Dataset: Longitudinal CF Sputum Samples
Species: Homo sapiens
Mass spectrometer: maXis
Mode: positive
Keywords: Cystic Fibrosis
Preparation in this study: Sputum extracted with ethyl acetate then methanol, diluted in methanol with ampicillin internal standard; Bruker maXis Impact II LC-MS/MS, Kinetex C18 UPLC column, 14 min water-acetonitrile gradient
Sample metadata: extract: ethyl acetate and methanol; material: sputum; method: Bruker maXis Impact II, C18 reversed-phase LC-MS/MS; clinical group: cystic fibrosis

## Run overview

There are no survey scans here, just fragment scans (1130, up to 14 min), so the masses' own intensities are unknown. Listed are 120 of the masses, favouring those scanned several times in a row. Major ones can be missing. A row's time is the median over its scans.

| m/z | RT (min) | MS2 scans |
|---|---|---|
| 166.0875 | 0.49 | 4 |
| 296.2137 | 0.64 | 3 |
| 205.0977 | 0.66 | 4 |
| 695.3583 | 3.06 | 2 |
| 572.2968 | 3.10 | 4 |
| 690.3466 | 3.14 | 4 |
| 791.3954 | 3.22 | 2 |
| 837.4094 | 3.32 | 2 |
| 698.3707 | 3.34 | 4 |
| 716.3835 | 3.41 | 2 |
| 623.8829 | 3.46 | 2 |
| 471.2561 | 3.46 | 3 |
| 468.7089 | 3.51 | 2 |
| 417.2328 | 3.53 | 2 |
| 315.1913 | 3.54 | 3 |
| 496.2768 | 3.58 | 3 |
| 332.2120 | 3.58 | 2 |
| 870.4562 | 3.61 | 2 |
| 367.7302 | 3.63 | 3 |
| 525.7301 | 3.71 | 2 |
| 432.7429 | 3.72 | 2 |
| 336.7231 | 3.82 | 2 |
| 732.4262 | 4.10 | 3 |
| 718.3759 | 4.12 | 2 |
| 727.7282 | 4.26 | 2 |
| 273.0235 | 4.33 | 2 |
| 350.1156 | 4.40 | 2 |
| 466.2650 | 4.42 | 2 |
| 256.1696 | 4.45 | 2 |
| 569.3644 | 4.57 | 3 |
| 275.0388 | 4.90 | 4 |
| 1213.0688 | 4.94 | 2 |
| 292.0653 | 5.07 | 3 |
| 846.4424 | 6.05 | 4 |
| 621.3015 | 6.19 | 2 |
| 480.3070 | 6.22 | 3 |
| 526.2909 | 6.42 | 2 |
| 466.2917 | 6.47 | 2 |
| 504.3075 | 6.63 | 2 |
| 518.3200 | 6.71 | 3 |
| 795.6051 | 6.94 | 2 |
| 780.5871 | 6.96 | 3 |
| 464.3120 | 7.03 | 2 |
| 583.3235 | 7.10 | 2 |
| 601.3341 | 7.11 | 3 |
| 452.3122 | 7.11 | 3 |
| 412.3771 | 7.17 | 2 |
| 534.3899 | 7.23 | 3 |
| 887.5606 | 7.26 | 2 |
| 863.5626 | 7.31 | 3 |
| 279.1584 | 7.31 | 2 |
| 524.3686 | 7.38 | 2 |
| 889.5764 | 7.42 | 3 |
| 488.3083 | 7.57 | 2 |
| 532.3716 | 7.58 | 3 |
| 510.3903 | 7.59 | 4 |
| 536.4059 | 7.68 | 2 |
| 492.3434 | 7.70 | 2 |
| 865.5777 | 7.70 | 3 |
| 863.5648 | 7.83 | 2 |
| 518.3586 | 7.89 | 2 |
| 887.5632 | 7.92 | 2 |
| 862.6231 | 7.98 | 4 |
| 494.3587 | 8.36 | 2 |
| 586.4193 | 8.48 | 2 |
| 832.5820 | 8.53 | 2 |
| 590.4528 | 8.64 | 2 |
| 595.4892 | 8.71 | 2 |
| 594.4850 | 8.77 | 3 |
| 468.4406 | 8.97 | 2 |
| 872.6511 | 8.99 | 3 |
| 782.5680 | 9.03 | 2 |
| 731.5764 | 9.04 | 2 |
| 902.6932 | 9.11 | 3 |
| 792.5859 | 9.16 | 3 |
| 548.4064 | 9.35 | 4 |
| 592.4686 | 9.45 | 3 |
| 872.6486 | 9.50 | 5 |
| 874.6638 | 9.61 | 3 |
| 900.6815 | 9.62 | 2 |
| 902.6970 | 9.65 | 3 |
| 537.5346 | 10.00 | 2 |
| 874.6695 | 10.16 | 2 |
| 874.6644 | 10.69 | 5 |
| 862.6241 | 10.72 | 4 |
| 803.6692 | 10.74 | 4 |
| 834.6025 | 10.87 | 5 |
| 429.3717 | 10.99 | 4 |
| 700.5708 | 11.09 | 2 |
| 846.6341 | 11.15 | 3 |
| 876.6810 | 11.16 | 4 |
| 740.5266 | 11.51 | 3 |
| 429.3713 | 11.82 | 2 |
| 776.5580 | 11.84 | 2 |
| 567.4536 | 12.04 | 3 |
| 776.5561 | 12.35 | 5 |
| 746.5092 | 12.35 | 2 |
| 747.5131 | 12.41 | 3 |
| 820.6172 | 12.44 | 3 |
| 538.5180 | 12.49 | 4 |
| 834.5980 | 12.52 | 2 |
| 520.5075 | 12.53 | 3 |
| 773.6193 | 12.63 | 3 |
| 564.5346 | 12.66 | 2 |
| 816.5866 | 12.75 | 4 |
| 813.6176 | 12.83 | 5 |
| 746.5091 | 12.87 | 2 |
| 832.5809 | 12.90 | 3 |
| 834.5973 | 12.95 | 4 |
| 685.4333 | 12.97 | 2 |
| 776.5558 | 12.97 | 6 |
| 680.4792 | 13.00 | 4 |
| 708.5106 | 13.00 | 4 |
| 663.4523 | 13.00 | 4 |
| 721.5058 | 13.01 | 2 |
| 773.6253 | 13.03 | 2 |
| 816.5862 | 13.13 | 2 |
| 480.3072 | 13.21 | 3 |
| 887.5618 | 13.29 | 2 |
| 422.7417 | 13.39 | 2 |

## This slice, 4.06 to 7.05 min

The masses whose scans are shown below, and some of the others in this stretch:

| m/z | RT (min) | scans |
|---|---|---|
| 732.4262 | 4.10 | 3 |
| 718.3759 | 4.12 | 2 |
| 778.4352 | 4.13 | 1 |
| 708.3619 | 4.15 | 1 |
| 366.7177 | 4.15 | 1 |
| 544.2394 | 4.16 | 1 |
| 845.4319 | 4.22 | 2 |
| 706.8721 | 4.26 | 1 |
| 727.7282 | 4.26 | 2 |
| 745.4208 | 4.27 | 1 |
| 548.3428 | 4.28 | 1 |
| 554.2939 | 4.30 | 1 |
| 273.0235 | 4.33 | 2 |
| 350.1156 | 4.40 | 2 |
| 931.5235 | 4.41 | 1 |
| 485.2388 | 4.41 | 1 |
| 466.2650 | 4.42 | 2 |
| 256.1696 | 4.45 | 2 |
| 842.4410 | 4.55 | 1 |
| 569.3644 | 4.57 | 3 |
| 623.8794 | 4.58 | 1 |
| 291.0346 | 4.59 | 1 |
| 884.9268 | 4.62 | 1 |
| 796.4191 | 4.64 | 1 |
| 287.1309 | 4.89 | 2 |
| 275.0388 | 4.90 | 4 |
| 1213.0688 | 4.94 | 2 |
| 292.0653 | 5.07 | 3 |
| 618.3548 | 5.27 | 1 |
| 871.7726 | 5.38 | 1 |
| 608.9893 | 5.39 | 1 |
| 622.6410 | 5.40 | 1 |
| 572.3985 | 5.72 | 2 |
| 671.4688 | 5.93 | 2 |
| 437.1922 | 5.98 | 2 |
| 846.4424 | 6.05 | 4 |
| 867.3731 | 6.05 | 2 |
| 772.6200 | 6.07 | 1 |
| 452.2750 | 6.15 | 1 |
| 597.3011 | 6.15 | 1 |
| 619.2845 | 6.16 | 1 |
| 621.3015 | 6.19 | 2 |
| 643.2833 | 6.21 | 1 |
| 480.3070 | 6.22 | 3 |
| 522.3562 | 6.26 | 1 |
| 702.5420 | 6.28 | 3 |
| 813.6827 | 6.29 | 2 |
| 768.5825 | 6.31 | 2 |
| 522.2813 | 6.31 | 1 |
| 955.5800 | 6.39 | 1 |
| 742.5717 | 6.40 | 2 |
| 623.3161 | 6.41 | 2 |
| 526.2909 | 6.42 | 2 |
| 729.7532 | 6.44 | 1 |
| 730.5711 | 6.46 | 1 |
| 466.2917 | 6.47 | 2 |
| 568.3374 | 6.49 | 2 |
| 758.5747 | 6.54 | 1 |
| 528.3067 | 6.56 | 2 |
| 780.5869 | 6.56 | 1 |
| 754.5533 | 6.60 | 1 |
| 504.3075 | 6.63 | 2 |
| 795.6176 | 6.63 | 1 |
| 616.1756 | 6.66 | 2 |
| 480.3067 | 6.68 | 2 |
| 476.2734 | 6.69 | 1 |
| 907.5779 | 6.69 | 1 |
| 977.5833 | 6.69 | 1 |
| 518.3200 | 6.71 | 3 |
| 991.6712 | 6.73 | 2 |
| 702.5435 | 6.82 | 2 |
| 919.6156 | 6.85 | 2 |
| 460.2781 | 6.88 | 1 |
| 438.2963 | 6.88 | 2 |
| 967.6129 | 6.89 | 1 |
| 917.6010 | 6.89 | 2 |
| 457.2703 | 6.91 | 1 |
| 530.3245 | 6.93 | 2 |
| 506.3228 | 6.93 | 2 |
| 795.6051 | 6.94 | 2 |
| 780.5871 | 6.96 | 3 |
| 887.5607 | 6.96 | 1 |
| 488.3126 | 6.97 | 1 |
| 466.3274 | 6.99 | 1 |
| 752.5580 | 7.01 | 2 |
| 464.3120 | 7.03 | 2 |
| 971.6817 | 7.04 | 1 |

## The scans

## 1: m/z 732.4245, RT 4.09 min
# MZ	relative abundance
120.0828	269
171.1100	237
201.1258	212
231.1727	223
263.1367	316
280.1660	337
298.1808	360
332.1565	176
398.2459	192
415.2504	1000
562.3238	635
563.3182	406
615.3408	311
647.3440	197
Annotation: Likely formula C36H57N7O9 ([M+H]+, ion C36H58N7O9+). A better scan would help confirm this.
Assigned peaks: 647.3440 = C31H47N6O9+ (C5H11N lost) | 615.3408 = C32H47N4O8+ | 280.1660 = C14H22N3O3+ | 231.1727 = C16H23O+ | 201.1258 = C14H17O+

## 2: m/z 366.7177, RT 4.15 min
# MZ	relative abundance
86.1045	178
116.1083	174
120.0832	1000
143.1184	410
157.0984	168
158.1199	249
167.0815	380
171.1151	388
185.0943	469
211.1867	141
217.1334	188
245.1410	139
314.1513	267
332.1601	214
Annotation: By mass alone: 116.1083 C6H14NO+. No confident formula. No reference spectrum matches.

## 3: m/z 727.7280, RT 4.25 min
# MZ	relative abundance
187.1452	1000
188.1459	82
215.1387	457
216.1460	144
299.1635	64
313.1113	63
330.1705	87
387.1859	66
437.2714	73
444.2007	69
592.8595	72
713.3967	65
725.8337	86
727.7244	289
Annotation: Ranked ion formulas (unconfirmed): C45H95N2O4+, score 0.11. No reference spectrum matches.

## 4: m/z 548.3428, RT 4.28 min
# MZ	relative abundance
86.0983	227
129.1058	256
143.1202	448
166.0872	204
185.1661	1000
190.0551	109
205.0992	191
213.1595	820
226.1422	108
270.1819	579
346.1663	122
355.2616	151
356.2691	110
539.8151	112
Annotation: Tentative composition C28H46N5O6+.
Assigned peaks: 356.2691 = C22H34N3O+ | 346.1663 = C19H24NO5+ | 226.1422 = C12H20NO3+ | 213.1595 = C11H21N2O2+ | 205.0992 = C16H13+ | 185.1661 = C10H21N2O+ | 166.0872 = C9H12NO2+

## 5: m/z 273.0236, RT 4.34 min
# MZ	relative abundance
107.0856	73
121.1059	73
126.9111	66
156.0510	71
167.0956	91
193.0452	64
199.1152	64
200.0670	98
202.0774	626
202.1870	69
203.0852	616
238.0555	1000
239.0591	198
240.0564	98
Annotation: Ranked ion formulas (unconfirmed): C16H11Cl2+, score 0.14. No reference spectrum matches.

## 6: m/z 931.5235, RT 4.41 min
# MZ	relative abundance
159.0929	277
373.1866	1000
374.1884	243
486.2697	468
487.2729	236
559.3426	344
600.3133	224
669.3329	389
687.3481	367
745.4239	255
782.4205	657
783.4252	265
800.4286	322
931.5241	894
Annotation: Tentatively CC(C)CC(NC(=O)C(CC(C)C)NC(=O)C(CO)NC(=O)CNC(=O)CNC(=O)C(CC(C)C)NC(=O)C(Cc1c[nH]c2ccccc12)NC(=O)C(NC(=O)C(N)CO)C(C)C)C(=O)O or a related isomer (C44H70N10O12, [M+H]+). Class: Polypeptides.

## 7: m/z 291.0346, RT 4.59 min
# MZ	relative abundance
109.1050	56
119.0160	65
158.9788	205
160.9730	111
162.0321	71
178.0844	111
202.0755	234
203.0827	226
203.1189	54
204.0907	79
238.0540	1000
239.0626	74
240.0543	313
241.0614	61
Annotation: Reads as metal adduct ion.

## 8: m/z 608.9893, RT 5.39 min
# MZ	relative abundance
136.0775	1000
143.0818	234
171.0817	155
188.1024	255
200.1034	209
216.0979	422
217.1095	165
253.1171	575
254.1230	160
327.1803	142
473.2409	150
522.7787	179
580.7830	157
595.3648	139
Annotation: No confident formula. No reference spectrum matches.

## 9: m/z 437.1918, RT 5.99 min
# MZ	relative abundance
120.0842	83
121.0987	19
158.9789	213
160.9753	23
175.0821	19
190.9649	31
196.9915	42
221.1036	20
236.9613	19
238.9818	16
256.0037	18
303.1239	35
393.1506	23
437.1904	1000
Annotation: Tentative composition C24H30NaO6+. A better scan would help confirm this.

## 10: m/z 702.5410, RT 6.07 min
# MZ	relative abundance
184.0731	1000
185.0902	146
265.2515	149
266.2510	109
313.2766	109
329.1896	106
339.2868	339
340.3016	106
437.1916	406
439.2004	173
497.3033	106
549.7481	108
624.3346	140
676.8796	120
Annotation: Tentative composition C39H77NO7P+. Class: Glycerophospholipids.
Assigned peaks: 340.3016 = C24H38N+ | 339.2868 = C21H39O3+ | 265.2515 = C18H33O+

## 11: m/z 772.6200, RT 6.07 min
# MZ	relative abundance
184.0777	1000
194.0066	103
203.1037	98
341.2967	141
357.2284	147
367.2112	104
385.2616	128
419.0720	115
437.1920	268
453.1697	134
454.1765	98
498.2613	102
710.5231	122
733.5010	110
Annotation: Tentative composition C44H87NO7P+. Some main peaks are unassigned, so the spectrum may be mixed.

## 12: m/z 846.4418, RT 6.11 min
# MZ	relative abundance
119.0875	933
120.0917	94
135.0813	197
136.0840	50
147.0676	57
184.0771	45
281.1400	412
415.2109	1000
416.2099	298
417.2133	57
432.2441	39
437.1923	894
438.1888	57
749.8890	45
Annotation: Tentative composition C48H64NO12+. Another ion of the same compound would help confirm this.
Assigned peaks: 438.1888 = C25H28NO6+ | 416.2099 = C16H34NO11+ | 415.2109 = C24H31O6+ | 135.0813 = C9H11O+

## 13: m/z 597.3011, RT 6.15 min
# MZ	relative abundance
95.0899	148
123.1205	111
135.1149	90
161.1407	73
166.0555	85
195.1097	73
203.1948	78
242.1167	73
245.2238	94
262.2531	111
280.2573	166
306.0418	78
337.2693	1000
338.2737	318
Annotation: Tentative composition C27H50O12P+.

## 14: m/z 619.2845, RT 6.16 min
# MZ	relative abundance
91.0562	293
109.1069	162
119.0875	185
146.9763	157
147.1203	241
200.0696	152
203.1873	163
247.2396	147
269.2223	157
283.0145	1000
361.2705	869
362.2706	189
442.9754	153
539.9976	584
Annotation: Tentative composition C27H49NaO12P+. Another ion of the same compound would help confirm this.

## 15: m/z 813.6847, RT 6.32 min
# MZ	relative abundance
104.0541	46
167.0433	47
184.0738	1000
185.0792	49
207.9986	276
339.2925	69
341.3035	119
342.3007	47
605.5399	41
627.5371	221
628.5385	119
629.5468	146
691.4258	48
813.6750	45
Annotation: Fragments are those of a sphingomyelin. Mass fits SM 42:2;O2, C47H93N2O6P, as [M+H]+.
Assigned peaks: 813.6750 = C47H94N2O6P+ (precursor) | 628.5385 = C37H75NO4P+ | 342.3007 = C20H40NO3+ | 341.3035 = C21H41O3+ | 207.9986 = C5H7NO6P+ | 167.0433 = C7H7N2O3+

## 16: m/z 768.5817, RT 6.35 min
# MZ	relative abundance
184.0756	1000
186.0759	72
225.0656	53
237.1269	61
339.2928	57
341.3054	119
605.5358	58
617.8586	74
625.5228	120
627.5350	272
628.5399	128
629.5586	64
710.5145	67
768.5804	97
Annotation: Tentative composition C44H83NO7P+. A better scan would help confirm this.
Assigned peaks: 768.5804 = C44H83NO7P+ (precursor) | 710.5145 = C40H73NO7P+ (C4H10 lost) | 629.5586 = C38H78O4P+ | 627.5350 = C41H71O4+ | 625.5228 = C41H69O4+ | 341.3054 = C21H41O3+ | 237.1269 = C17H17O+ | 225.0656 = C11H14O3P+ | 186.0759 = C8H12NO4+

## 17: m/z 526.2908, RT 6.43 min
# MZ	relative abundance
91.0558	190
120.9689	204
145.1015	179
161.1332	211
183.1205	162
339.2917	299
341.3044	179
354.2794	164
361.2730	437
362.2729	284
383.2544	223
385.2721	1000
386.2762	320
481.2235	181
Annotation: Tentative composition C27H45NO7P+. Class: Glycerophospholipids.
Assigned peaks: 385.2721 = C25H37O3+ | 361.2730 = C23H37O3+ | 341.3044 = C21H41O3+ | 161.1332 = C12H17+ | 145.1015 = C11H13+ | 120.9689 = C2H2O4P+

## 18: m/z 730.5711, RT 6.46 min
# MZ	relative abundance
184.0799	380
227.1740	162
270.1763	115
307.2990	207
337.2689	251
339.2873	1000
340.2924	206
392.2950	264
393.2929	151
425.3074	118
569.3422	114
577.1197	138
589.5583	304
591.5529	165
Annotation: Tentative composition C41H81NO7P+. Class: Glycerophospholipids.
Assigned peaks: 589.5583 = C39H73O3+ | 339.2873 = C21H39O3+ | 307.2990 = C21H39O+

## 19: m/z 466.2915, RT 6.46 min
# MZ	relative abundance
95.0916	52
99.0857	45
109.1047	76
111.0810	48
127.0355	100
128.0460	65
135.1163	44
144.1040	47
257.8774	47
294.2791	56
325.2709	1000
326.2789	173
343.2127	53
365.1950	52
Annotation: LPE 17:1, C22H44NO7P, [M+H]+; lysophosphatidylethanolamine by its class-specific fragments.
Assigned peaks: 325.2709 = C20H37O3+ | 294.2791 = C19H36NO+ | 135.1163 = C10H15+ | 128.0460 = C2H11NO3P+ | 111.0810 = C7H11O+

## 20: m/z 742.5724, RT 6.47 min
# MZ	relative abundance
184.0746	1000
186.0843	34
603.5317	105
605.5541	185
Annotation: Lipid: PC O-34:3 (C42H80NO7P, [M+H]+).
Assigned peaks: 605.5541 = C39H73O4+ | 603.5317 = C39H71O4+

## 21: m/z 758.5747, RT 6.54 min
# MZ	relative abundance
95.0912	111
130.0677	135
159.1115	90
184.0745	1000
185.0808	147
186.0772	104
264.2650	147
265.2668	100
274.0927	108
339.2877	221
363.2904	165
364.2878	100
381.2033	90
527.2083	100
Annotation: Likely formula C42H80NO8P ([M+H]+, ion C42H81NO8P+). A better scan would help confirm this.
Assigned peaks: 363.2904 = C23H39O3+ | 339.2877 = C21H39O3+

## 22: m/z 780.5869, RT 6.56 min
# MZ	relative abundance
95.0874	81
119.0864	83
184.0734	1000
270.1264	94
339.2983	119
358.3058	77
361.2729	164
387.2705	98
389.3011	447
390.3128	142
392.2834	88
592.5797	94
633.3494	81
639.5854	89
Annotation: Tentative composition C45H83NO7P+.
Assigned peaks: 592.5797 = C42H74N+ | 389.3011 = C25H41O3+ | 361.2729 = C23H37O3+ | 119.0864 = C9H11+

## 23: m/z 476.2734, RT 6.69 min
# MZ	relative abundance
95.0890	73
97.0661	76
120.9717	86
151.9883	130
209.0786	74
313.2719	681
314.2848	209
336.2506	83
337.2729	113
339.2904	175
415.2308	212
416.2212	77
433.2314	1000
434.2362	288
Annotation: Probably LPE 16:0, C21H44NO7P, as [M+Na]+.
Assigned peaks: 433.2314 = C19H39NaO7P+ (C2H5N lost) | 313.2719 = C19H37O3+

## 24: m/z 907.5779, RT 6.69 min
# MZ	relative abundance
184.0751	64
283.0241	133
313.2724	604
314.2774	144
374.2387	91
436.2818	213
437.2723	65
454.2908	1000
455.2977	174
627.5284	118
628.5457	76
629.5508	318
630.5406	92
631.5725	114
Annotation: Elutes with scan 23, and the two masses fit one molecule, C21H44NO7P, as [M+Na]+ there and [2M+H]+ here. The ion is then C42H89N2O14P2+.
Assigned peaks: 313.2724 = C19H37O3+

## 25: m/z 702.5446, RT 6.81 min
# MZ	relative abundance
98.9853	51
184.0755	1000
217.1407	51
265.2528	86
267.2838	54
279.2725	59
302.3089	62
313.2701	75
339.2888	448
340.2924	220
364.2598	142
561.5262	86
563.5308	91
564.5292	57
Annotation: Tentative composition C39H77NO7P+.
Assigned peaks: 561.5262 = C37H69O3+ | 339.2888 = C21H39O3+ | 313.2701 = C19H37O3+ | 265.2528 = C18H33O+ | 98.9853 = H4O4P+

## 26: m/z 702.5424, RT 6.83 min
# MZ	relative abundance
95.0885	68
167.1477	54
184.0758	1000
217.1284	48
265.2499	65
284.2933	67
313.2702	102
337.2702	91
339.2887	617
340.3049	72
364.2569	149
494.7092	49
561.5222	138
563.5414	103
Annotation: Tentative composition C39H77NO7P+.
Assigned peaks: 563.5414 = C37H71O3+ | 561.5222 = C37H69O3+ | 364.2569 = C18H39NO4P+ | 339.2887 = C21H39O3+ | 337.2702 = C21H37O3+ | 313.2702 = C19H37O3+ | 284.2933 = C18H38NO+ | 265.2499 = C18H33O+

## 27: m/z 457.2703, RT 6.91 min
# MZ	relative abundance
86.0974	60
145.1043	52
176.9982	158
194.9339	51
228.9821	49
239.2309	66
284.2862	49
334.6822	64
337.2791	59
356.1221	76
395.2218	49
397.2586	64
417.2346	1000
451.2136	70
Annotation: Tentative composition C22H43NaO6P+. Another ion of the same compound would help confirm this.
Assigned peaks: 417.2346 = C19H39NaO6P+ (C3H4 lost)

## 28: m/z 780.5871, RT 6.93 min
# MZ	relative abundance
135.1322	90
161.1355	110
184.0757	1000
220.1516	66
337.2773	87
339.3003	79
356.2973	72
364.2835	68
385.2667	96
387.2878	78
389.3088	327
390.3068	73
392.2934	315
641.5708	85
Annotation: Tentative composition C45H83NO7P+.
Assigned peaks: 387.2878 = C25H39O3+ | 364.2835 = C22H38NO3+ | 356.2973 = C24H38NO+ | 220.1516 = C10H22NO4+

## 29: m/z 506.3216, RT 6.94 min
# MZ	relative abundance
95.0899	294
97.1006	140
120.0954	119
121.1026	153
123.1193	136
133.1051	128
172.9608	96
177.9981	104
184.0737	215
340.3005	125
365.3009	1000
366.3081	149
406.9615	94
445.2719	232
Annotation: Tentative composition C25H49NO7P+. Class: Glycerophospholipids.
Assigned peaks: 445.2719 = C23H42O6P+ (C2H7NO lost) | 365.3009 = C23H41O3+ | 340.3005 = C24H38N+ | 97.1006 = C7H13+

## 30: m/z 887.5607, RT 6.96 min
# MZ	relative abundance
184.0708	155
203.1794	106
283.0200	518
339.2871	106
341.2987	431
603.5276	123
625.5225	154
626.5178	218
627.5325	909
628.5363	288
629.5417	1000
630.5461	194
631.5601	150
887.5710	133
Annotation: Likely formula C47H83O13P ([M+H]+, ion C47H84O13P+).
Assigned peaks: 887.5710 = C47H84O13P+ (precursor) | 627.5325 = C41H71O4+ | 625.5225 = C41H69O4+ | 339.2871 = C21H39O3+ | 283.0200 = C8H12O9P+ | 203.1794 = C15H23+

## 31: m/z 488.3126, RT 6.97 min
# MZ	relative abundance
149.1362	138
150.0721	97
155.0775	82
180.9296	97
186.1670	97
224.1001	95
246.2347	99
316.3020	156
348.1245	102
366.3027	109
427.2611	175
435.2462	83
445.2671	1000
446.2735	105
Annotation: Tentatively the lipid LPE O-18:1 (C23H48NO6P, [M+Na]+). A better scan would help confirm this.
Assigned peaks: 445.2671 = C21H43NaO6P+ (C2H5N lost) | 427.2611 = C21H41NaO5P+ (C2H7NO lost) | 316.3020 = C22H38N+

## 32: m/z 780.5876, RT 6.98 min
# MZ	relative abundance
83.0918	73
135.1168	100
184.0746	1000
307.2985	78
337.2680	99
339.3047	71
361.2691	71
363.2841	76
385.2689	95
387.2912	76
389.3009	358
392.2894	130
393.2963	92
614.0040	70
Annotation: Tentative composition C45H83NO7P+.
Assigned peaks: 393.2963 = C24H41O4+ | 392.2894 = C20H43NO4P+ | 389.3009 = C25H41O3+ | 339.3047 = C25H39+ | 307.2985 = C21H39O+ | 135.1168 = C10H15+

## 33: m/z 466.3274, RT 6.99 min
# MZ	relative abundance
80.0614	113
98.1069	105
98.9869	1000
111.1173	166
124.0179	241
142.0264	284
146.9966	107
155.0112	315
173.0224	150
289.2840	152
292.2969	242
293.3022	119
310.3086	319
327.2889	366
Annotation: Comes out with scan 31, and together they fit one molecule, C23H48NO6P, as [M+Na]+ there and [M+H]+ here. So this ion is probably C23H49NO6P+.
Assigned peaks: 327.2889 = C20H39O3+ | 310.3086 = C20H40NO+ | 292.2969 = C20H38N+ | 142.0264 = C2H9NO4P+ | 111.1173 = C8H15+

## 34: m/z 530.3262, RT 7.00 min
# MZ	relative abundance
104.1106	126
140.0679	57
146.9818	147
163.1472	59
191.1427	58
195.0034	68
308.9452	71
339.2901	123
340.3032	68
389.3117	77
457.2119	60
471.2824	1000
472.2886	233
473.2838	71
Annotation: Composition C27H49NO7P+; not identified further. A better scan would help confirm this.
Assigned peaks: 471.2824 = C25H44O6P+ (C2H5NO lost) | 339.2901 = C21H39O3+ | 195.0034 = C5H8O6P+ | 191.1427 = C13H19O+ | 163.1472 = C12H19+

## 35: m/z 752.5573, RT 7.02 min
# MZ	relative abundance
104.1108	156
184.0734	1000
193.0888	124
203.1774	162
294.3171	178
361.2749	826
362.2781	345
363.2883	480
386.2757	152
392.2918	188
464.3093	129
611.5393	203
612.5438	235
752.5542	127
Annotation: Tentative composition C43H79NO7P+.
Assigned peaks: 752.5542 = C43H79NO7P+ (precursor) | 612.5438 = C37H75NO3P+ | 611.5393 = C41H71O3+ | 464.3093 = C23H47NO6P+ | 363.2883 = C23H39O3+ | 361.2749 = C23H37O3+ | 294.3171 = C20H40N+ | 203.1774 = C15H23+

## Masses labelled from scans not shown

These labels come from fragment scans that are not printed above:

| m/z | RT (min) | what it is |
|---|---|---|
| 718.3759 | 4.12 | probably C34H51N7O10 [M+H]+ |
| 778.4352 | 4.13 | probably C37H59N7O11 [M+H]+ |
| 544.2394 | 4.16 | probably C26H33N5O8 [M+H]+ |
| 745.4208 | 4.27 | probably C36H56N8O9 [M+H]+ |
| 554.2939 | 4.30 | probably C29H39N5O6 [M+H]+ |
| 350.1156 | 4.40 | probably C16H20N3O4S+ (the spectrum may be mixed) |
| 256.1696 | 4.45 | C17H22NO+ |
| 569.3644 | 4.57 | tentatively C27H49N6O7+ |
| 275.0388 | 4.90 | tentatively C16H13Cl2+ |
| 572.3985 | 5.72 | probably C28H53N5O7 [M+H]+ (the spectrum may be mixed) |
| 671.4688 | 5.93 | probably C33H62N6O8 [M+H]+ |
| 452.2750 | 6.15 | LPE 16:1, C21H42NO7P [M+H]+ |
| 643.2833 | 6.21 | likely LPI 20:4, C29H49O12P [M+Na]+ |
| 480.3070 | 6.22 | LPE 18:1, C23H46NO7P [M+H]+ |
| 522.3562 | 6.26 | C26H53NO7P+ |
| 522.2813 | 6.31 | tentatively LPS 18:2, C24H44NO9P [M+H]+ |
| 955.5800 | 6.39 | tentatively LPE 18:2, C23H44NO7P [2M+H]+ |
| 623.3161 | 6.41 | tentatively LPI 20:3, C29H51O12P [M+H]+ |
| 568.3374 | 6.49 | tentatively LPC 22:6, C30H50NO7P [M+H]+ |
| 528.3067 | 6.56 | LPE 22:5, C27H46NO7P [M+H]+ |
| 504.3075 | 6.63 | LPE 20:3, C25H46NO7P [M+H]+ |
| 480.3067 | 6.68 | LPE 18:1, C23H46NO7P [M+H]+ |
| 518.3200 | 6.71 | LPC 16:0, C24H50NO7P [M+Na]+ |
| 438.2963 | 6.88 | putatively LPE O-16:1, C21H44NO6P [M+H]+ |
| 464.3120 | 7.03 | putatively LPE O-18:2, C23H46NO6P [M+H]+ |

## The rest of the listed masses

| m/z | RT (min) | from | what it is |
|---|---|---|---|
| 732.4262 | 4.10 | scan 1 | probably C36H57N7O9 [M+H]+ |
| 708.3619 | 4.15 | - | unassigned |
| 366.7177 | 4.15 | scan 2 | unassigned |
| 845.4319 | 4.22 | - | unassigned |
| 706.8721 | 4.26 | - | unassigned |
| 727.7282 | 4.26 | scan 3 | unassigned |
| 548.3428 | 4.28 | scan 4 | tentatively C28H46N5O6+ |
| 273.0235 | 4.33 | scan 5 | unassigned |
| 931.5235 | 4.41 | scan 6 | tentatively CC(C)CC(NC(=O)C(CC(C)C)NC(=O)C(CO)NC(=O)CNC(=O)CNC(=O)C(CC(C)C)NC(=O)C(Cc1c[nH]c2ccccc12)NC(=O)C(NC(=O)C(N)CO)C(C)C)C(=O)O or an isomer, C44H70N10O12 [M+H]+ |
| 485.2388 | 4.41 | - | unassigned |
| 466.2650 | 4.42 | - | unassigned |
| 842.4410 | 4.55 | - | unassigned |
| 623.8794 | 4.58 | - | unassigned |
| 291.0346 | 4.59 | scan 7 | probably a metal adduct ion |
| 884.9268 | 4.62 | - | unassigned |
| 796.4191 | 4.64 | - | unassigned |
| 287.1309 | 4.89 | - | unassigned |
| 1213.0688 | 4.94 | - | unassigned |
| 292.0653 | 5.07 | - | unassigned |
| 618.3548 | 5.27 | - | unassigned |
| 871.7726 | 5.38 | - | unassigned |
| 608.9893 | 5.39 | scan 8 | unassigned |
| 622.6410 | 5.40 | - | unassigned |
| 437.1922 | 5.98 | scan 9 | tentatively C24H30NaO6+ |
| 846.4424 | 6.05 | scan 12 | tentatively C48H64NO12+ |
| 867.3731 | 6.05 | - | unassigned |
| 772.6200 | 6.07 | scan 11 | tentatively C44H87NO7P+ (the spectrum may be mixed) |
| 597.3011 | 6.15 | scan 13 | tentatively C27H50O12P+ |
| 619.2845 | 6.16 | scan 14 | tentatively C27H49NaO12P+ |
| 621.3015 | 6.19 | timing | probably [M+H]+ of the molecule that gives 643.2833 (likely LPI 20:4) |
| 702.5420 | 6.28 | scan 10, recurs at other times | tentatively C39H77NO7P+ (perhaps background, or a peak's tail) |
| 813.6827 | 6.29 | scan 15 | SM 42:2;O2, C47H93N2O6P [M+H]+ |
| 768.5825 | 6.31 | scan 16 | tentatively C44H83NO7P+ |
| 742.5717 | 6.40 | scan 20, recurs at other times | PC O-34:3, C42H80NO7P [M+H]+ (perhaps background, or a peak's tail) |
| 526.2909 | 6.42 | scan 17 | tentatively C27H45NO7P+ |
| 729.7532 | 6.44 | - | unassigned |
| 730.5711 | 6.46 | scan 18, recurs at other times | tentatively C41H81NO7P+ (perhaps background, or a peak's tail) |
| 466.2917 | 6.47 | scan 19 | LPE 17:1, C22H44NO7P [M+H]+ |
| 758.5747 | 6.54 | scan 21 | probably C42H80NO8P [M+H]+ |
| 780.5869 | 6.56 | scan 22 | tentatively C45H83NO7P+ |
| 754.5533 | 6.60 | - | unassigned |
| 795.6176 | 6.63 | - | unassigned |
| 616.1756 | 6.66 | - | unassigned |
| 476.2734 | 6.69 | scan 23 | likely LPE 16:0, C21H44NO7P [M+Na]+ |
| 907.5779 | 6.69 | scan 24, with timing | probably [2M+H]+ of the molecule that gives 476.2734 (likely LPE 16:0) |
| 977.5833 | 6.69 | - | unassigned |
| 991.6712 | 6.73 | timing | probably [2M+H]+ of the molecule that gives 518.3200 (LPC 16:0) |
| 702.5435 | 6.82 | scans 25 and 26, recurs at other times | tentatively C39H77NO7P+ (perhaps background, or a peak's tail) |
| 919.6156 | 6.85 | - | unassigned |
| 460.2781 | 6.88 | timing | probably [M+Na]+ of the molecule that gives 438.2963 (putatively LPE O-16:1) |
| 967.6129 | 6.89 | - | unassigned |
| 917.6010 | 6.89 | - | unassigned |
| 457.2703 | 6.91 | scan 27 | tentatively C22H43NaO6P+ |
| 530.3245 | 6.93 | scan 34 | probably C27H49NO7P+ |
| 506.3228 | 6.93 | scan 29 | tentatively C25H49NO7P+ |
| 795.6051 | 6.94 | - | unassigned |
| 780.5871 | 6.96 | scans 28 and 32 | tentatively C45H83NO7P+ |
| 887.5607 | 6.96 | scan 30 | probably C47H83O13P [M+H]+ |
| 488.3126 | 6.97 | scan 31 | tentatively LPE O-18:1, C23H48NO6P [M+Na]+ |
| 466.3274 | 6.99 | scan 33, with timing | probably [M+H]+ of the molecule that gives 488.3126 (tentatively LPE O-18:1) |
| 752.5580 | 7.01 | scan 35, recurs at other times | tentatively C43H79NO7P+ (perhaps background, or a peak's tail) |
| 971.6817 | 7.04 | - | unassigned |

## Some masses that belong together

- At 6.21 min, 2 masses probably come from one molecule, likely LPI 20:4 (C29H49O12P): 643.2833 [M+Na]+ and 621.3015 [M+H]+.
- At 6.69 min, 2 masses probably come from one molecule, likely LPE 16:0 (C21H44NO7P): 476.2734 [M+Na]+ and 907.5779 [2M+H]+.
- At 6.71 min, 2 masses probably come from one molecule, LPC 16:0 (C24H50NO7P): 518.3200 [M+Na]+ and 991.6712 [2M+H]+.
- At 6.88 min, 2 masses probably come from one molecule, putatively LPE O-16:1 (C21H44NO6P): 438.2963 [M+H]+ and 460.2781 [M+Na]+.
- At 6.97 min, 2 masses probably come from one molecule, tentatively LPE O-18:1 (C23H48NO6P): 488.3126 [M+Na]+ and 466.3274 [M+H]+.